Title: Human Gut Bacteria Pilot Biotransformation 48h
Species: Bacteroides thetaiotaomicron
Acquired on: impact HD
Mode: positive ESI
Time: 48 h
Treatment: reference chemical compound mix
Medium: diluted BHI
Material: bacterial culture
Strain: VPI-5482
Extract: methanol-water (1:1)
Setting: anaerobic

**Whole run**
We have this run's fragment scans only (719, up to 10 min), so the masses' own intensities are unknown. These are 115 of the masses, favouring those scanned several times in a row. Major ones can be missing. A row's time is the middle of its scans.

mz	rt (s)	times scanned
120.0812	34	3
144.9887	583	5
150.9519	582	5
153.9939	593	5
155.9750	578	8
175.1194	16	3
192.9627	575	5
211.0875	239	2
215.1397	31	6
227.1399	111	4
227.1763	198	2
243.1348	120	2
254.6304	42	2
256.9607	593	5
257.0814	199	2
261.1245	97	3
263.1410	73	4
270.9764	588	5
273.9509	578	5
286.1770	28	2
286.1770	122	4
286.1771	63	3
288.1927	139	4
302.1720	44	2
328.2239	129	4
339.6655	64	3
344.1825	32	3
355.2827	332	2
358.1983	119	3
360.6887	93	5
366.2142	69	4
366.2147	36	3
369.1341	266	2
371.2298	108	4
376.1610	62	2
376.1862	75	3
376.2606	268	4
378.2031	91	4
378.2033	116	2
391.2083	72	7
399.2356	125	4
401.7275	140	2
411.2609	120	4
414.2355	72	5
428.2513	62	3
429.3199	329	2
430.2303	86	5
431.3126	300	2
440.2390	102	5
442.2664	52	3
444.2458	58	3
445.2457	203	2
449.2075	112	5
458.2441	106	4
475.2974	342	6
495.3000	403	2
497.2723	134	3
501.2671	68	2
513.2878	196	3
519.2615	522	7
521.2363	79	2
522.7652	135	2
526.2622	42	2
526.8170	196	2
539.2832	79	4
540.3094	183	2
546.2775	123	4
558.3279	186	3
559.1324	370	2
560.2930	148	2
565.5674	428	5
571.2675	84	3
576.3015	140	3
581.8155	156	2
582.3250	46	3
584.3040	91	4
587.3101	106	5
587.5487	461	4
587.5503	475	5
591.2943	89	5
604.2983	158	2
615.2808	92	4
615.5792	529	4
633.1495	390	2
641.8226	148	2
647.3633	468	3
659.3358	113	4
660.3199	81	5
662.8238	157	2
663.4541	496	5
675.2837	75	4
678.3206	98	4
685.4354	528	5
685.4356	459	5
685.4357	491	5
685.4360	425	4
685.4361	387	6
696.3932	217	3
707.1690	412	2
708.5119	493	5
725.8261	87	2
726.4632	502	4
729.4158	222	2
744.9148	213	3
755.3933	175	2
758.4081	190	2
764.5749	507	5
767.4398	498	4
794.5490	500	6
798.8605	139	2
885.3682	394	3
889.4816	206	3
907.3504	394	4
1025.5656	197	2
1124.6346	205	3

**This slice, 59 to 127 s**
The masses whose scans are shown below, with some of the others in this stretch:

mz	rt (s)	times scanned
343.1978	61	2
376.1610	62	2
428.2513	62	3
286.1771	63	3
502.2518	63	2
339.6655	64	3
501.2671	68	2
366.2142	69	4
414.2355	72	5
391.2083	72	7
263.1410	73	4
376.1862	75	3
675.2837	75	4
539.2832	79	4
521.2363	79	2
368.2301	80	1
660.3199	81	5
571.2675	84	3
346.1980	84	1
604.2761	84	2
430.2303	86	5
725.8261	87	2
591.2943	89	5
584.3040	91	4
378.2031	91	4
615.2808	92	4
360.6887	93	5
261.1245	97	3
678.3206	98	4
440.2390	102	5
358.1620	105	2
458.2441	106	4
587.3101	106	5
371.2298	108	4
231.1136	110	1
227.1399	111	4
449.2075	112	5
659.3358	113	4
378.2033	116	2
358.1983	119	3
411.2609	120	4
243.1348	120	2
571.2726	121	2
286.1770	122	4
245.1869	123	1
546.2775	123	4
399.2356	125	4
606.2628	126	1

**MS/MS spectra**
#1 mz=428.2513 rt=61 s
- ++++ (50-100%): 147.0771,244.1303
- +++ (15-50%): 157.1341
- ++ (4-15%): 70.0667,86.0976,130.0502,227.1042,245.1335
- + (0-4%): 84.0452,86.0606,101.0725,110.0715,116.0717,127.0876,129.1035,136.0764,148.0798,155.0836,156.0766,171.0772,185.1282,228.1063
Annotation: C19H34N5O6+; most likely C19H33N5O6 as [M+H]+. No structure assigned. Confidence 0.98. Likely class: Polypeptides.
Annotated peaks: m/z 86.0976 C5H12N+; m/z 130.0502 C5H8NO3+; m/z 147.0771 C5H11N2O3+; m/z 157.1341 C8H17N2O+; m/z 227.1042 C10H15N2O4+; m/z 244.1303 C10H18N3O4+ (C9H16N2O2 lost)
Possible structures for C19H33N5O6 [M+H]+ (probability): CCC(C)C(NC(=O)C(C)N)C(=O)N1CCCC1C(=O)NC(CCC(N)=O)C(=O)O (in silico): 10%; CC(C)CC(NC(=O)C(C)N)C(=O)N1CCCC1C(=O)NC(CCC(N)=O)C(=O)O (in silico): 7%; none of these: 83%

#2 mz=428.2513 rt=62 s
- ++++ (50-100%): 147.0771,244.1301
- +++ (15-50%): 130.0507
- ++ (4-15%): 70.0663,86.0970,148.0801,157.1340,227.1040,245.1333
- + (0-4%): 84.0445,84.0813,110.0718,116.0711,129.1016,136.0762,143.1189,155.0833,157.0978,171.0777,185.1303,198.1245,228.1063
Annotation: C19H34N5O6+; most likely C19H33N5O6 as [M+H]+. No structure assigned. Confidence 0.98. Likely class: Polypeptides.
Annotated peaks: m/z 70.0663 C4H8N+; m/z 86.0970 C5H12N+; m/z 130.0507 C5H8NO3+; m/z 147.0771 C5H11N2O3+; m/z 157.1340 C8H17N2O+; m/z 227.1040 C10H15N2O4+; m/z 244.1301 C10H18N3O4+ (C9H16N2O2 lost)
Possible structures for C19H33N5O6 [M+H]+ (probability): CCC(C)C(NC(=O)C(C)N)C(=O)N1CCCC1C(=O)NC(CCC(N)=O)C(=O)O (in silico): 13%; CC(C)CC(NC(=O)C(C)N)C(=O)N1CCCC1C(=O)NC(CCC(N)=O)C(=O)O (in silico): 8%; none of these: 79%

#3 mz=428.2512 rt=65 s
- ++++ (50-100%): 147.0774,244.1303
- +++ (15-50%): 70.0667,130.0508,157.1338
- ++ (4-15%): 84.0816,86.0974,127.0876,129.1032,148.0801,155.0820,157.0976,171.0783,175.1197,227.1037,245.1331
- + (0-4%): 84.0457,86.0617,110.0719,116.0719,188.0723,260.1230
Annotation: C19H34N5O6+; most likely C19H33N5O6 as [M+H]+. No structure assigned. Confidence 0.95. Likely class: Polypeptides.
Annotated peaks: m/z 84.0816 C5H10N+; m/z 86.0974 C5H12N+; m/z 127.0876 C6H11N2O+; m/z 129.1032 C6H13N2O+; m/z 130.0508 C5H8NO3+; m/z 147.0774 C5H11N2O3+; m/z 155.0820 C7H11N2O2+; m/z 157.0976 C7H13N2O2+; m/z 157.1338 C8H17N2O+; m/z 171.0783 C7H11N2O3+; m/z 175.1197 C6H15N4O2+; m/z 227.1037 C10H15N2O4+; m/z 244.1303 C10H18N3O4+ (C9H16N2O2 lost)
Possible structures for C19H33N5O6 [M+H]+ (probability): CCC(C)C(NC(=O)C(C)N)C(=O)N1CCCC1C(=O)NC(CCC(N)=O)C(=O)O (in silico): 10%; CC(C)CC(NC(=O)C(C)N)C(=O)N1CCCC1C(=O)NC(CCC(N)=O)C(=O)O (in silico): 7%; none of these: 83%

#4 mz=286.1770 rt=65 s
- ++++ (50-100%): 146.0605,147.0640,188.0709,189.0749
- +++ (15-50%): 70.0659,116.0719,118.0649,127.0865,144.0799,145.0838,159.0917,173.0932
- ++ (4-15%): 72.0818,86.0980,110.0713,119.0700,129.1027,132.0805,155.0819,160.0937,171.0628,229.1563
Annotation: C13H24N3O4+; most likely C13H23N3O4 as [M+H]+. No structure assigned. Confidence 0.97.
Annotated peaks: m/z 70.0659 C4H8N+; m/z 72.0818 C4H10N+; m/z 110.0713 C5H8N3+ (C8H16O4 lost); m/z 116.0719 C5H10NO2+ (C8H14N2O2 lost); m/z 118.0649 C8H8N+; m/z 127.0865 C6H11N2O+ (C7H13NO3 lost); m/z 129.1027 C6H13N2O+ (C7H11NO3 lost); m/z 146.0605 C9H8NO+; m/z 155.0819 C7H11N2O2+ (C6H13NO2 lost); m/z 159.0917 C10H11N2+; m/z 173.0932 C7H13N2O3+ (C6H11NO lost); m/z 229.1563 C11H21N2O3+ (C2H3NO lost)

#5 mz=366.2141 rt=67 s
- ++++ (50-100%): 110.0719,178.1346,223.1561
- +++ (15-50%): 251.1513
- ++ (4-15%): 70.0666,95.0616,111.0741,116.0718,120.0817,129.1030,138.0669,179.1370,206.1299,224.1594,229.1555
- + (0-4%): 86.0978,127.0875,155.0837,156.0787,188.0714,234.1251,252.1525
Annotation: C17H28N5O4+; most likely C17H27N5O4 as [M+H]+. No structure assigned. Confidence 0.98. Likely class: Carboxylic acids and derivatives.
Annotated peaks: m/z 95.0616 C5H7N2+; m/z 110.0719 C5H8N3+; m/z 116.0718 C5H10NO2+; m/z 120.0817 C8H10N+; m/z 129.1030 C6H13N2O+; m/z 138.0669 C6H8N3O+; m/z 178.1346 C10H16N3+ (C7H12N2O4 lost); m/z 206.1299 C11H16N3O+ (C6H12N2O3 lost); m/z 223.1561 C11H19N4O+ (C6H9NO3 lost); m/z 229.1555 C11H21N2O3+ (C6H7N3O lost); m/z 251.1513 C12H19N4O2+ (C5H9NO2 lost)
Possible structures for C17H27N5O4 [M+H]+ (probability): CC(C)CC(NC(=O)C(N)Cc1cnc[nH]1)C(=O)N1CCCC1C(=O)O: 44%; CCC(C)C(NC(=O)C(N)Cc1cnc[nH]1)C(=O)N1CCCC1C(=O)O: 16%; none of these: 40%

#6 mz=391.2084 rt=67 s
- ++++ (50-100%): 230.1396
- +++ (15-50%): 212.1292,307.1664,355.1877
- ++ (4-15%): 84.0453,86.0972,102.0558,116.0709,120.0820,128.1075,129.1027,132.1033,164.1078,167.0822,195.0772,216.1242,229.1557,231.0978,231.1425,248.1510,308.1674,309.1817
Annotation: C17H31N2O8+; most likely C17H30N2O8 as [M+H]+. No structure assigned. Confidence 0.85. Likely class: Carboxylic acids and derivatives.
Annotated peaks: m/z 84.0453 C4H6NO+; m/z 86.0972 C5H12N+; m/z 102.0558 C4H8NO2+; m/z 116.0709 C5H10NO2+; m/z 120.0820 C8H10N+; m/z 128.1075 C7H14NO+; m/z 129.1027 C6H13N2O+; m/z 132.1033 C6H14NO2+; m/z 164.1078 C10H14NO+; m/z 167.0822 C8H11N2O2+; m/z 195.0772 C9H11N2O3+; m/z 212.1292 C11H18NO3+ (C6H13NO5 lost); m/z 216.1242 C10H18NO4+ (C7H13NO4 lost); m/z 229.1557 C11H21N2O3+ (C6H10O5 lost); m/z 230.1396 C11H20NO4+ (C6H11NO4 lost); m/z 248.1510 C11H22NO5+ (C6H9NO3 lost); m/z 307.1664 C16H23N2O4+; m/z 309.1817 C16H25N2O4+; m/z 355.1877 C17H27N2O6+ (2 H2O lost)
Possible structures for C17H30N2O8 [M+H]+ (probability): CC(C)CC(NCC(=O)C(O)C(O)C(O)CO)C(=O)N1CCCC1C(=O)O (in silico): 15%; none of these: 85%

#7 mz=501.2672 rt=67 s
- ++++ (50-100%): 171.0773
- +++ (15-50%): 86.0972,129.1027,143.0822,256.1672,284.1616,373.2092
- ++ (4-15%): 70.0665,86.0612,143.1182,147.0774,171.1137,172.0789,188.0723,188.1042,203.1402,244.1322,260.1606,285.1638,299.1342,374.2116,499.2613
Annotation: C21H37N6O8+; most likely C21H36N6O8 as [M+H]+. No structure assigned. Confidence 0.90. Likely class: Carboxylic acids and derivatives.
Annotated peaks: m/z 86.0612 C4H8NO+; m/z 86.0972 C5H12N+; m/z 129.1027 C6H13N2O+; m/z 143.0822 C6H11N2O2+; m/z 143.1182 C7H15N2O+; m/z 147.0774 C5H11N2O3+; m/z 171.0773 C7H11N2O3+; m/z 171.1137 C8H15N2O2+; m/z 188.0723 C11H10NO2+; m/z 188.1042 C7H14N3O3+; m/z 203.1402 C9H19N2O3+; m/z 256.1672 C12H22N3O3+; m/z 284.1616 C13H22N3O4+; m/z 373.2092 C16H29N4O6+ (C5H8N2O2 lost)
Possible structures for C21H36N6O8 [M+H]+ (probability): CCC(C)C(NC(=O)CNC(=O)C1CC(O)CN1C(=O)C(C)NC(=O)CN)C(=O)NC(C)C(=O)O (in silico): 11%; none of these: 89%

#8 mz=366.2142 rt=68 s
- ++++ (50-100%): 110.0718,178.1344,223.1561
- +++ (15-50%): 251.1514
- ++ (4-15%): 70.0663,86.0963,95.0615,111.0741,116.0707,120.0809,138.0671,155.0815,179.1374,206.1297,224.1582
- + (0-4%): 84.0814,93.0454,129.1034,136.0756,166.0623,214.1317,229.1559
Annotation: C17H28N5O4+; most likely C17H27N5O4 as [M+H]+. No structure assigned. Confidence 0.99. Likely class: Carboxylic acids and derivatives.
Annotated peaks: m/z 70.0663 C4H8N+; m/z 86.0963 C5H12N+; m/z 95.0615 C5H7N2+; m/z 110.0718 C5H8N3+; m/z 116.0707 C5H10NO2+; m/z 120.0809 C8H10N+; m/z 138.0671 C6H8N3O+; m/z 155.0815 C7H11N2O2+; m/z 178.1344 C10H16N3+ (C7H12N2O4 lost); m/z 206.1297 C11H16N3O+ (C6H12N2O3 lost); m/z 223.1561 C11H19N4O+ (C6H9NO3 lost); m/z 251.1514 C12H19N4O2+ (C5H9NO2 lost)
Possible structures for C17H27N5O4 [M+H]+ (probability): CC(C)CC(NC(=O)C(N)Cc1cnc[nH]1)C(=O)N1CCCC1C(=O)O: 44%; CCC(C)C(NC(=O)C(N)Cc1cnc[nH]1)C(=O)N1CCCC1C(=O)O: 16%; none of these: 40%

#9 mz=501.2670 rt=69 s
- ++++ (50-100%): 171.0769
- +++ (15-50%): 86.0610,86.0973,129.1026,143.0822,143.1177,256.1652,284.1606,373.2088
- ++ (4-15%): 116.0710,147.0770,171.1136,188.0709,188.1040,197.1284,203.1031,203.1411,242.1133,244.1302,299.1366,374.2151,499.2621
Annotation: C21H37N6O8+; most likely C21H36N6O8 as [M+H]+. No structure assigned. Confidence 0.90.
Annotated peaks: m/z 86.0610 C4H8NO+; m/z 86.0973 C5H12N+; m/z 116.0710 C5H10NO2+; m/z 129.1026 C6H13N2O+; m/z 143.0822 C6H11N2O2+; m/z 147.0770 C5H11N2O3+; m/z 171.0769 C7H11N2O3+; m/z 171.1136 C8H15N2O2+; m/z 188.0709 C11H10NO2+; m/z 188.1040 C7H14N3O3+; m/z 197.1284 C8H15N5O+•; m/z 203.1031 C8H15N2O4+; m/z 203.1411 C9H19N2O3+; m/z 244.1302 C10H18N3O4+; m/z 256.1652 C10H20N6O2+•; m/z 284.1606 C11H20N6O3+•; m/z 299.1366 C12H19N4O5+; m/z 373.2088 C16H29N4O6+ (C5H8N2O2 lost)
Possible structures for C21H36N6O8 [M+H]+ (probability): CCC(C)C(NC(=O)CNC(=O)C1CC(O)CN1C(=O)C(C)NC(=O)CN)C(=O)NC(C)C(=O)O (in silico): 11%; none of these: 89%

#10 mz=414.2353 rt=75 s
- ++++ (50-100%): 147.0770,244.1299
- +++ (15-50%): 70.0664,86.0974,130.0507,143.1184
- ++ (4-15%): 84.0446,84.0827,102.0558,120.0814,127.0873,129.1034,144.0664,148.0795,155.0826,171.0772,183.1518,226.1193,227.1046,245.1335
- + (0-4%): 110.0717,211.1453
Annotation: C18H32N5O6+; most likely C18H31N5O6 as [M+H]+. No structure assigned. Confidence 0.96. Likely class: Polypeptides.
Annotated peaks: m/z 70.0664 C4H8N+; m/z 84.0446 C4H6NO+; m/z 86.0974 C5H12N+; m/z 102.0558 C4H8NO2+; m/z 120.0814 C8H10N+; m/z 127.0873 C6H11N2O+; m/z 129.1034 C6H13N2O+; m/z 130.0507 C5H8NO3+; m/z 143.1184 C7H15N2O+; m/z 144.0664 C6H10NO3+; m/z 147.0770 C5H11N2O3+; m/z 155.0826 C7H11N2O2+; m/z 171.0772 C7H11N2O3+; m/z 226.1193 C10H16N3O3+ (C8H16N2O3 lost); m/z 227.1046 C10H15N2O4+ (C8H17N3O2 lost); m/z 244.1299 C10H18N3O4+ (C8H14N2O2 lost)
Possible structures for C18H31N5O6 [M+H]+ (probability): CCC(C)C(NC(=O)CN)C(=O)N1CCCC1C(=O)NC(CCC(N)=O)C(=O)O (in silico): 11%; CC(C)CC(NC(=O)CN)C(=O)N1CCCC1C(=O)NC(CCC(N)=O)C(=O)O (in silico): 10%; none of these: 79%

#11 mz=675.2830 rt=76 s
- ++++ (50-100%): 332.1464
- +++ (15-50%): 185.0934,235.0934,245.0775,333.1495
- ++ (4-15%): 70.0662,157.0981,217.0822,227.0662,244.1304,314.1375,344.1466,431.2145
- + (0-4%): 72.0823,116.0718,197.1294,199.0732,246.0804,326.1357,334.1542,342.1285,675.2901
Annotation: C27H43N6O14+; most likely C27H42N6O14 as [M+H]+. No structure assigned. Confidence 0.98. Likely class: Polypeptides.
Annotated peaks: m/z 70.0662 C4H8N+; m/z 157.0981 C7H13N2O2+; m/z 185.0934 C8H13N2O3+; m/z 217.0822 C8H13N2O5+; m/z 235.0934 C8H15N2O6+; m/z 244.1304 C10H18N3O4+; m/z 245.0775 C9H13N2O6+; m/z 344.1466 C14H22N3O7+; m/z 675.2901 C27H43N6O14+ (precursor)

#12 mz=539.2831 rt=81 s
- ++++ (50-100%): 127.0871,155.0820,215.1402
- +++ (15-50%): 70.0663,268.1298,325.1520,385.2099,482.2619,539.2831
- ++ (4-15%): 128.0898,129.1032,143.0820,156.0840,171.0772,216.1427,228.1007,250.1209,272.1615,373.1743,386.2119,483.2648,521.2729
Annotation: C24H39N6O8+; most likely C24H38N6O8 as [M+H]+. No structure assigned. Confidence 0.98. Likely class: Polypeptides.
Annotated peaks: m/z 70.0663 C4H8N+; m/z 127.0871 C6H11N2O+; m/z 129.1032 C6H13N2O+; m/z 143.0820 C6H11N2O2+; m/z 155.0820 C7H11N2O2+; m/z 171.0772 C7H11N2O3+; m/z 215.1402 C10H19N2O3+; m/z 268.1298 C12H18N3O4+; m/z 272.1615 C12H22N3O4+; m/z 325.1520 C14H21N4O5+; m/z 373.1743 C15H25N4O7+ (C9H14N2O lost); m/z 385.2099 C17H29N4O6+ (C7H10N2O2 lost); m/z 482.2619 C22H36N5O7+ (C2H3NO lost); m/z 521.2729 C24H37N6O7+ (H2O lost); m/z 539.2831 C24H39N6O8+ (precursor)
Possible structures for C24H38N6O8 [M+H]+ (probability): CC(C)C(NC(=O)C1CCCN1C(=O)CNC(=O)C1CC(O)CN1C(=O)C1CCCN1C(=O)CN)C(=O)O (in silico): 21%; none of these: 79%

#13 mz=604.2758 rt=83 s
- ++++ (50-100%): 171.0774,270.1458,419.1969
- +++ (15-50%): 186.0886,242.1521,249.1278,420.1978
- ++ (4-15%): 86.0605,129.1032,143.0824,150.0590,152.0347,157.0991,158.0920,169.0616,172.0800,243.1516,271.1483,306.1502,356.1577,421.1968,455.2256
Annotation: C24H42N7O9S+; most likely C24H41N7O9S as [M+H]+. No structure assigned. Confidence 0.95. Likely class: Carboxylic acids and derivatives.
Annotated peaks: m/z 86.0605 C4H8NO+; m/z 129.1032 C6H13N2O+; m/z 143.0824 C6H11N2O2+; m/z 150.0590 C5H12NO2S+; m/z 152.0347 C7H6NO3+; m/z 169.0616 C7H9N2O3+; m/z 171.0774 C7H11N2O3+; m/z 186.0886 C7H12N3O3+; m/z 242.1521 C11H20N3O3+; m/z 270.1458 C12H20N3O4+; m/z 356.1577 C14H22N5O6+; m/z 455.2256 C23H31N6O2S+
Possible structures for C24H41N7O9S [M+H]+ (probability): CSCCC(NC(=O)C(NC(=O)CNC(=O)C1CC(O)CN1C(=O)C(CCC(N)=O)NC(=O)CN)C(C)C)C(=O)O (in silico): 19%; none of these: 81%

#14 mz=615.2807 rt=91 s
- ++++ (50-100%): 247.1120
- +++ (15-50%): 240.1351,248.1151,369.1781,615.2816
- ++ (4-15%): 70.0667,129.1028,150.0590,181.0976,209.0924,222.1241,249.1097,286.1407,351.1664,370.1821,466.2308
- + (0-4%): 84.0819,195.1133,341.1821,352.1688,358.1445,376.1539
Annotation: C26H43N6O9S+; most likely C26H42N6O9S as [M+H]+. No structure assigned. Confidence 0.93. Likely class: Polypeptides.
Annotated peaks: m/z 129.1028 C6H13N2O+; m/z 150.0590 C5H12NO2S+; m/z 181.0976 C9H13N2O2+; m/z 209.0924 C10H13N2O3+; m/z 222.1241 C11H16N3O2+; m/z 240.1351 C11H18N3O3+; m/z 247.1120 C10H19N2O3S+; m/z 249.1097 C9H17N2O6+; m/z 286.1407 C12H20N3O5+; m/z 351.1664 C15H27O9+; m/z 369.1781 C16H25N4O6+; m/z 615.2816 C26H43N6O9S+ (precursor)
Possible structures for C26H42N6O9S [M+H]+ (probability): CSCCC(NC(=O)C1CCCN1C(=O)C(CCC(=O)O)NC(=O)C(CCCCN)NC(=O)C1CCC(=O)N1)C(=O)O (in silico): 23%; none of these: 77%

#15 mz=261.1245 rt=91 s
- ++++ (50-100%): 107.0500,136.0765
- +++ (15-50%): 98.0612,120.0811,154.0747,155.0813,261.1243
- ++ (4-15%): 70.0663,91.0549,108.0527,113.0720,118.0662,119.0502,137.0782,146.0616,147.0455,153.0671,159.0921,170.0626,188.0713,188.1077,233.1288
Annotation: C14H16N2O3, [M+H]+: cyclo(tyrosyl-prolyl) or an isomer (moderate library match). O=C1C(Cc2ccc(O)cc2)N=C(O)C2CCCN12. Class: Organic acids and derivatives > Carboxylic acids and derivatives.
Annotated peaks: m/z 70.0663 C4H8N+ (C10H9NO3 lost); m/z 91.0549 C7H7+ (C7H10N2O3 lost); m/z 98.0612 C5H8NO+ (C9H9NO2 lost); m/z 107.0500 C7H7O+ (C7H10N2O2 lost); m/z 113.0720 C5H9N2O+ (C9H8O2 lost); m/z 118.0662 C8H8N+ (C6H9NO3 lost); m/z 119.0502 C8H7O+ (C6H10N2O2 lost); m/z 136.0765 C8H10NO+ (C6H7NO2 lost); m/z 147.0455 C9H7O2+ (C5H10N2O lost); m/z 153.0671 C7H9N2O2+ (C7H8O lost); m/z 154.0747 C7H10N2O2+•; m/z 188.1077 C12H14NO+ (C2H3NO2 lost); m/z 233.1288 C13H17N2O2+ (CO lost); m/z 261.1243 C14H17N2O3+ (precursor)

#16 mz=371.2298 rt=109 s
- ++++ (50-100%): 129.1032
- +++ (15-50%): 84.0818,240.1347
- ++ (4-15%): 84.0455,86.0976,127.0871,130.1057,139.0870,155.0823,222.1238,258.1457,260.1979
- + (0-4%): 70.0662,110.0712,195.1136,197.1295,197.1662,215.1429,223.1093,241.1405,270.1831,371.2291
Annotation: Ion formula C17H31N4O5+; adduct and structure open. Confidence 1.00.
Annotated peaks: m/z 84.0455 C4H6NO+; m/z 84.0818 C5H10N+; m/z 86.0976 C5H12N+; m/z 127.0871 C6H11N2O+; m/z 129.1032 C6H13N2O+; m/z 139.0870 C7H11N2O+; m/z 155.0823 C7H11N2O2+; m/z 240.1347 C11H18N3O3+ (C6H13NO2 lost); m/z 258.1457 C11H20N3O4+ (C6H11NO lost); m/z 260.1979 C12H26N3O3+ (C5H5NO2 lost); m/z 371.2291 C17H31N4O5+ (precursor)
Possible structures (probability): Glu-Lys-Leu, CC(C)CC(NC(=O)C(CCCCN)NC(=O)C(N)CCC(=O)O)C(=O)O as [M+H-H2O]+: 6%; CC(C)CC(NC(=O)C(CCCCN)NC(=O)C1CCC(=O)N1)C(=O)O as [M+H]+ (in silico): 4%; Glu-Lys-Ile, CCC(C)C(NC(=O)C(CCCCN)NC(=O)C(N)CCC(=O)O)C(=O)O as [M+H-H2O]+: 4%; none of these: 86%

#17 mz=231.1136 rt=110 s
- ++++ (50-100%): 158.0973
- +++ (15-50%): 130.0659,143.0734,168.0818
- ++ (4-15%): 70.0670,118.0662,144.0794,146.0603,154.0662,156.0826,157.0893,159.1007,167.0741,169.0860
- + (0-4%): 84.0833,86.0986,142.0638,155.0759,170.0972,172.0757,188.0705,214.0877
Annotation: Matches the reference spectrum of Tetrahydroharman-3-carboxylic acid. Formula C13H14N2O2, ion [M+H]+, structure CC1NC(C(=O)O)Cc2c1[nH]c1ccccc21.
Annotated peaks: m/z 118.0662 C8H8N+ (C5H7NO2 lost); m/z 130.0659 C9H8N+ indolylmethyl (quinolinium); m/z 143.0734 C10H9N+•; m/z 146.0603 C9H8NO+ (C4H7NO lost); m/z 154.0662 C11H8N+ (C2H7NO2 lost); m/z 157.0893 C11H11N+•; m/z 158.0973 C11H12N+ (C2H3NO2 lost); m/z 168.0818 C12H10N+ (CH5NO2 lost); m/z 170.0972 C12H12N+ (CH3NO2 lost); m/z 214.0877 C13H12NO2+ (NH3 lost)

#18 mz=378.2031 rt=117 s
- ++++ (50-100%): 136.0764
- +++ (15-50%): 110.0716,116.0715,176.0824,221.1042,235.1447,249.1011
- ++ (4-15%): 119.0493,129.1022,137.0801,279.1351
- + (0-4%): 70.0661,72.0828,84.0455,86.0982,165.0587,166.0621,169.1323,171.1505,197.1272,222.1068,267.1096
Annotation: [M+H]+ of C19H27N3O5; a weak lead is Tyr-Val-Pro, CC(C)C(NC(=O)C(N)Cc1ccc(O)cc1)C(=O)N1CCCC1C(=O)O or something close to it. Confidence 0.52.
Annotated peaks: m/z 110.0716 C5H8N3+; m/z 116.0715 C5H10NO2+; m/z 119.0493 C8H7O+; m/z 129.1022 C6H13N2O+; m/z 136.0764 C8H10NO+; m/z 176.0824 C9H10N3O+; m/z 235.1447 C13H19N2O2+ (C6H9NO3 lost); m/z 249.1011 C13H15NO4+•; m/z 279.1351 C14H19N2O4+ (C5H9NO lost)

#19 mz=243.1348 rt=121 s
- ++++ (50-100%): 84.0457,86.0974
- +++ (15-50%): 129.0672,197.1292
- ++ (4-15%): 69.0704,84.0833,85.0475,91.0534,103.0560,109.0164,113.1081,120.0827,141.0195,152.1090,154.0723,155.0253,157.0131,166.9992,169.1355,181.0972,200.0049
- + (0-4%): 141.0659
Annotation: C11H19N2O4+; most likely C11H18N2O4 as [M+H]+. No structure assigned. Confidence 0.81. Likely class: Carboxylic acids and derivatives. This scan alone may not settle the call.
Annotated peaks: m/z 69.0704 C5H9+ (C6H10N2O4 lost); m/z 84.0457 C4H6NO+ (C7H13NO3 lost); m/z 86.0974 C5H12N+ (C6H7NO4 lost); m/z 113.1081 C6H13N2+ (C5H6O4 lost); m/z 129.0672 C5H9N2O2+ (C6H10O2 lost); m/z 141.0195 C6H5O4+ (C5H14N2 lost); m/z 181.0972 C9H13N2O2+ (C2H6O2 lost); m/z 197.1292 C10H17N2O2+ (CH2O2 lost)
Possible structures (probability): Pyroglutamylleucine, CC(C)CC(NC(=O)C1CCC(=O)N1)C(=O)O as [M+H]+: 14%; gamma-Glu-Ile, CCC(C)C(NC(=O)CCC(N)C(=O)O)C(=O)O as [M+H-H2O]+: 6%; PyroglutamylIsoleucine, CCC(C)C(NC(=O)C1CCC(=O)N1)C(=O)O as [M+H]+: 4%; none of these: 76%

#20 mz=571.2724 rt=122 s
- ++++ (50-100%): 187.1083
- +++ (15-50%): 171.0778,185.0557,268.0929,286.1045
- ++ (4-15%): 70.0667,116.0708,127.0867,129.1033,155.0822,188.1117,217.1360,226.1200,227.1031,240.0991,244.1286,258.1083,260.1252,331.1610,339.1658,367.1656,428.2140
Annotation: C24H39N6O10+; most likely C24H38N6O10 as [M+H]+. No structure assigned. This scan alone may not settle the call. Confidence 0.73.
Annotated peaks: m/z 116.0708 C5H10NO2+; m/z 127.0867 C6H11N2O+; m/z 129.1033 C6H13N2O+; m/z 155.0822 C7H11N2O2+; m/z 171.0778 C7H11N2O3+; m/z 187.1083 C8H15N2O3+; m/z 226.1200 C10H16N3O3+; m/z 227.1031 C10H15N2O4+; m/z 240.0991 C10H14N3O4+; m/z 244.1286 C8H16N6O3+•; m/z 258.1083 C8H14N6O4+•; m/z 260.1252 C10H18N3O5+; m/z 268.0929 C9H12N6O4+•; m/z 286.1045 C11H16N3O6+; m/z 331.1610 C12H27O10+; m/z 339.1658 C14H27O9+

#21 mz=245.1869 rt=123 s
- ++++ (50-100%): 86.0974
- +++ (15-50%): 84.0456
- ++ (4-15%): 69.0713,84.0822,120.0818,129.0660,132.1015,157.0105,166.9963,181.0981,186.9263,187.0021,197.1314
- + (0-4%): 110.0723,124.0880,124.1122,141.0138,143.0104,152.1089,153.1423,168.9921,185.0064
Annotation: [M+H]+ of C12H24N2O3; probably H-Ile-Leu-OH, CCC(C)C(N)C(=O)NC(CC(C)C)C(=O)O or a near isomer. Confidence 0.73. Likely class: Carboxylic acids and derivatives. This scan alone may not settle the call.
Annotated peaks: m/z 84.0456 C4H6NO+ (C8H19NO2 lost); m/z 86.0974 C5H12N+ (C7H13NO3 lost); m/z 120.0818 C8H10N+; m/z 129.0660 C5H9N2O2+ (C7H16O lost)

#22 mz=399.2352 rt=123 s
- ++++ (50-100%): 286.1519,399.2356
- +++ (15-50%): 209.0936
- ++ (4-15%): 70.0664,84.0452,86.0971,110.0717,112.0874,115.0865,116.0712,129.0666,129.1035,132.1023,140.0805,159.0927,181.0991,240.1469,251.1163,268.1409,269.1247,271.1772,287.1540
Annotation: Probably not a sample metabolite as such: magnesium adduct ion, MgC18H35N2O6+. Confidence 0.51.

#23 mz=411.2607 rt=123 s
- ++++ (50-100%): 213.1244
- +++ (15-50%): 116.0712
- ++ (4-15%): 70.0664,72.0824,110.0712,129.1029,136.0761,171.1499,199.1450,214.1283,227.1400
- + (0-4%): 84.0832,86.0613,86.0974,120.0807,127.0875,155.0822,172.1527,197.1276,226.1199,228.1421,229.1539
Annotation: [M+H]+ of C20H34N4O5; probably CC(C)C(N)C(=O)NC(C(=O)N1CCCC1C(=O)N1CCCC1C(=O)O)C(C)C or a near isomer. Confidence 0.73. Likely class: Polypeptides.
Annotated peaks: m/z 70.0664 C4H8N+; m/z 110.0712 C5H8N3+; m/z 116.0712 C5H10NO2+; m/z 129.1029 C6H13N2O+; m/z 136.0761 C8H10NO+; m/z 171.1499 C9H19N2O+; m/z 199.1450 C10H19N2O2+; m/z 213.1244 C10H17N2O3+ (C10H18N2O2 lost); m/z 227.1400 C11H19N2O3+ (C9H16N2O2 lost)

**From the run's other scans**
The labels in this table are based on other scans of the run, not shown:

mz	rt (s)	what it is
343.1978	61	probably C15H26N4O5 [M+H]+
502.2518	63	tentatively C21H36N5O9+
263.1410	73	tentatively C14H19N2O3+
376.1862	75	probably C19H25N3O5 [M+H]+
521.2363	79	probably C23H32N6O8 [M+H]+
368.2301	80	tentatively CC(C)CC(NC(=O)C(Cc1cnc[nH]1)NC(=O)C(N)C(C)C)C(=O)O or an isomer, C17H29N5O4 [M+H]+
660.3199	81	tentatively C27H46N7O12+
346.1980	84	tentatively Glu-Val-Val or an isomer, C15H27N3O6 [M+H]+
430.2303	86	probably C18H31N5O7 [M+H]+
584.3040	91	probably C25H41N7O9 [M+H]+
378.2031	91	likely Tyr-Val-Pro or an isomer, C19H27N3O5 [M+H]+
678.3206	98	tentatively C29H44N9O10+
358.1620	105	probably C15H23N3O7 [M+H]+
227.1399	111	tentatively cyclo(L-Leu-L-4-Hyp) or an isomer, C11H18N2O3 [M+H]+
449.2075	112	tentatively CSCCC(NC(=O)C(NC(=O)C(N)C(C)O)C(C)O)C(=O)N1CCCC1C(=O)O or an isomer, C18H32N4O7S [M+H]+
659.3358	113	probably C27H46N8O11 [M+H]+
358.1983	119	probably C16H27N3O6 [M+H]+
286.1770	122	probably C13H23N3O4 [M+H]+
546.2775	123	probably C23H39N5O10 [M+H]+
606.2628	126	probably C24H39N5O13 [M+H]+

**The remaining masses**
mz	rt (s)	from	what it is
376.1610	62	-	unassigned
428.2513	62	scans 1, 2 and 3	probably C19H33N5O6 [M+H]+
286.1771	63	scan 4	probably C13H23N3O4 [M+H]+
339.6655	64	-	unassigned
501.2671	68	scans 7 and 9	probably C21H36N6O8 [M+H]+
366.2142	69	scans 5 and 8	probably C17H27N5O4 [M+H]+
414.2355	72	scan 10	probably C18H31N5O6 [M+H]+
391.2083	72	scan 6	probably C17H30N2O8 [M+H]+
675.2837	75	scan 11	probably C27H42N6O14 [M+H]+
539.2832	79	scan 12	probably C24H38N6O8 [M+H]+
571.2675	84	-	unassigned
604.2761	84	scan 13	probably C24H41N7O9S [M+H]+
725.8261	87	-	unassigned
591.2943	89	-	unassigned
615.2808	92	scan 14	probably C26H42N6O9S [M+H]+
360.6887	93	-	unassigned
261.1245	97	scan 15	tentatively cyclo(tyrosyl-prolyl) or an isomer, C14H16N2O3 [M+H]+
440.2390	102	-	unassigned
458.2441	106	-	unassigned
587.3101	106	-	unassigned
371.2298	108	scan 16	C17H31N4O5+
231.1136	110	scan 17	putatively Tetrahydroharman-3-carboxylic acid, C13H14N2O2 [M+H]+
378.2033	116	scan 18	tentatively Tyr-Val-Pro or an isomer, C19H27N3O5 [M+H]+
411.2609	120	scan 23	likely CC(C)C(N)C(=O)NC(C(=O)N1CCCC1C(=O)N1CCCC1C(=O)O)C(C)C or an isomer, C20H34N4O5 [M+H]+
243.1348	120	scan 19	probably C11H18N2O4 [M+H]+
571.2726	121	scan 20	probably C24H38N6O10 [M+H]+
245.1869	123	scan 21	likely H-Ile-Leu-OH or an isomer, C12H24N2O3 [M+H]+
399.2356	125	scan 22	probably a magnesium adduct ion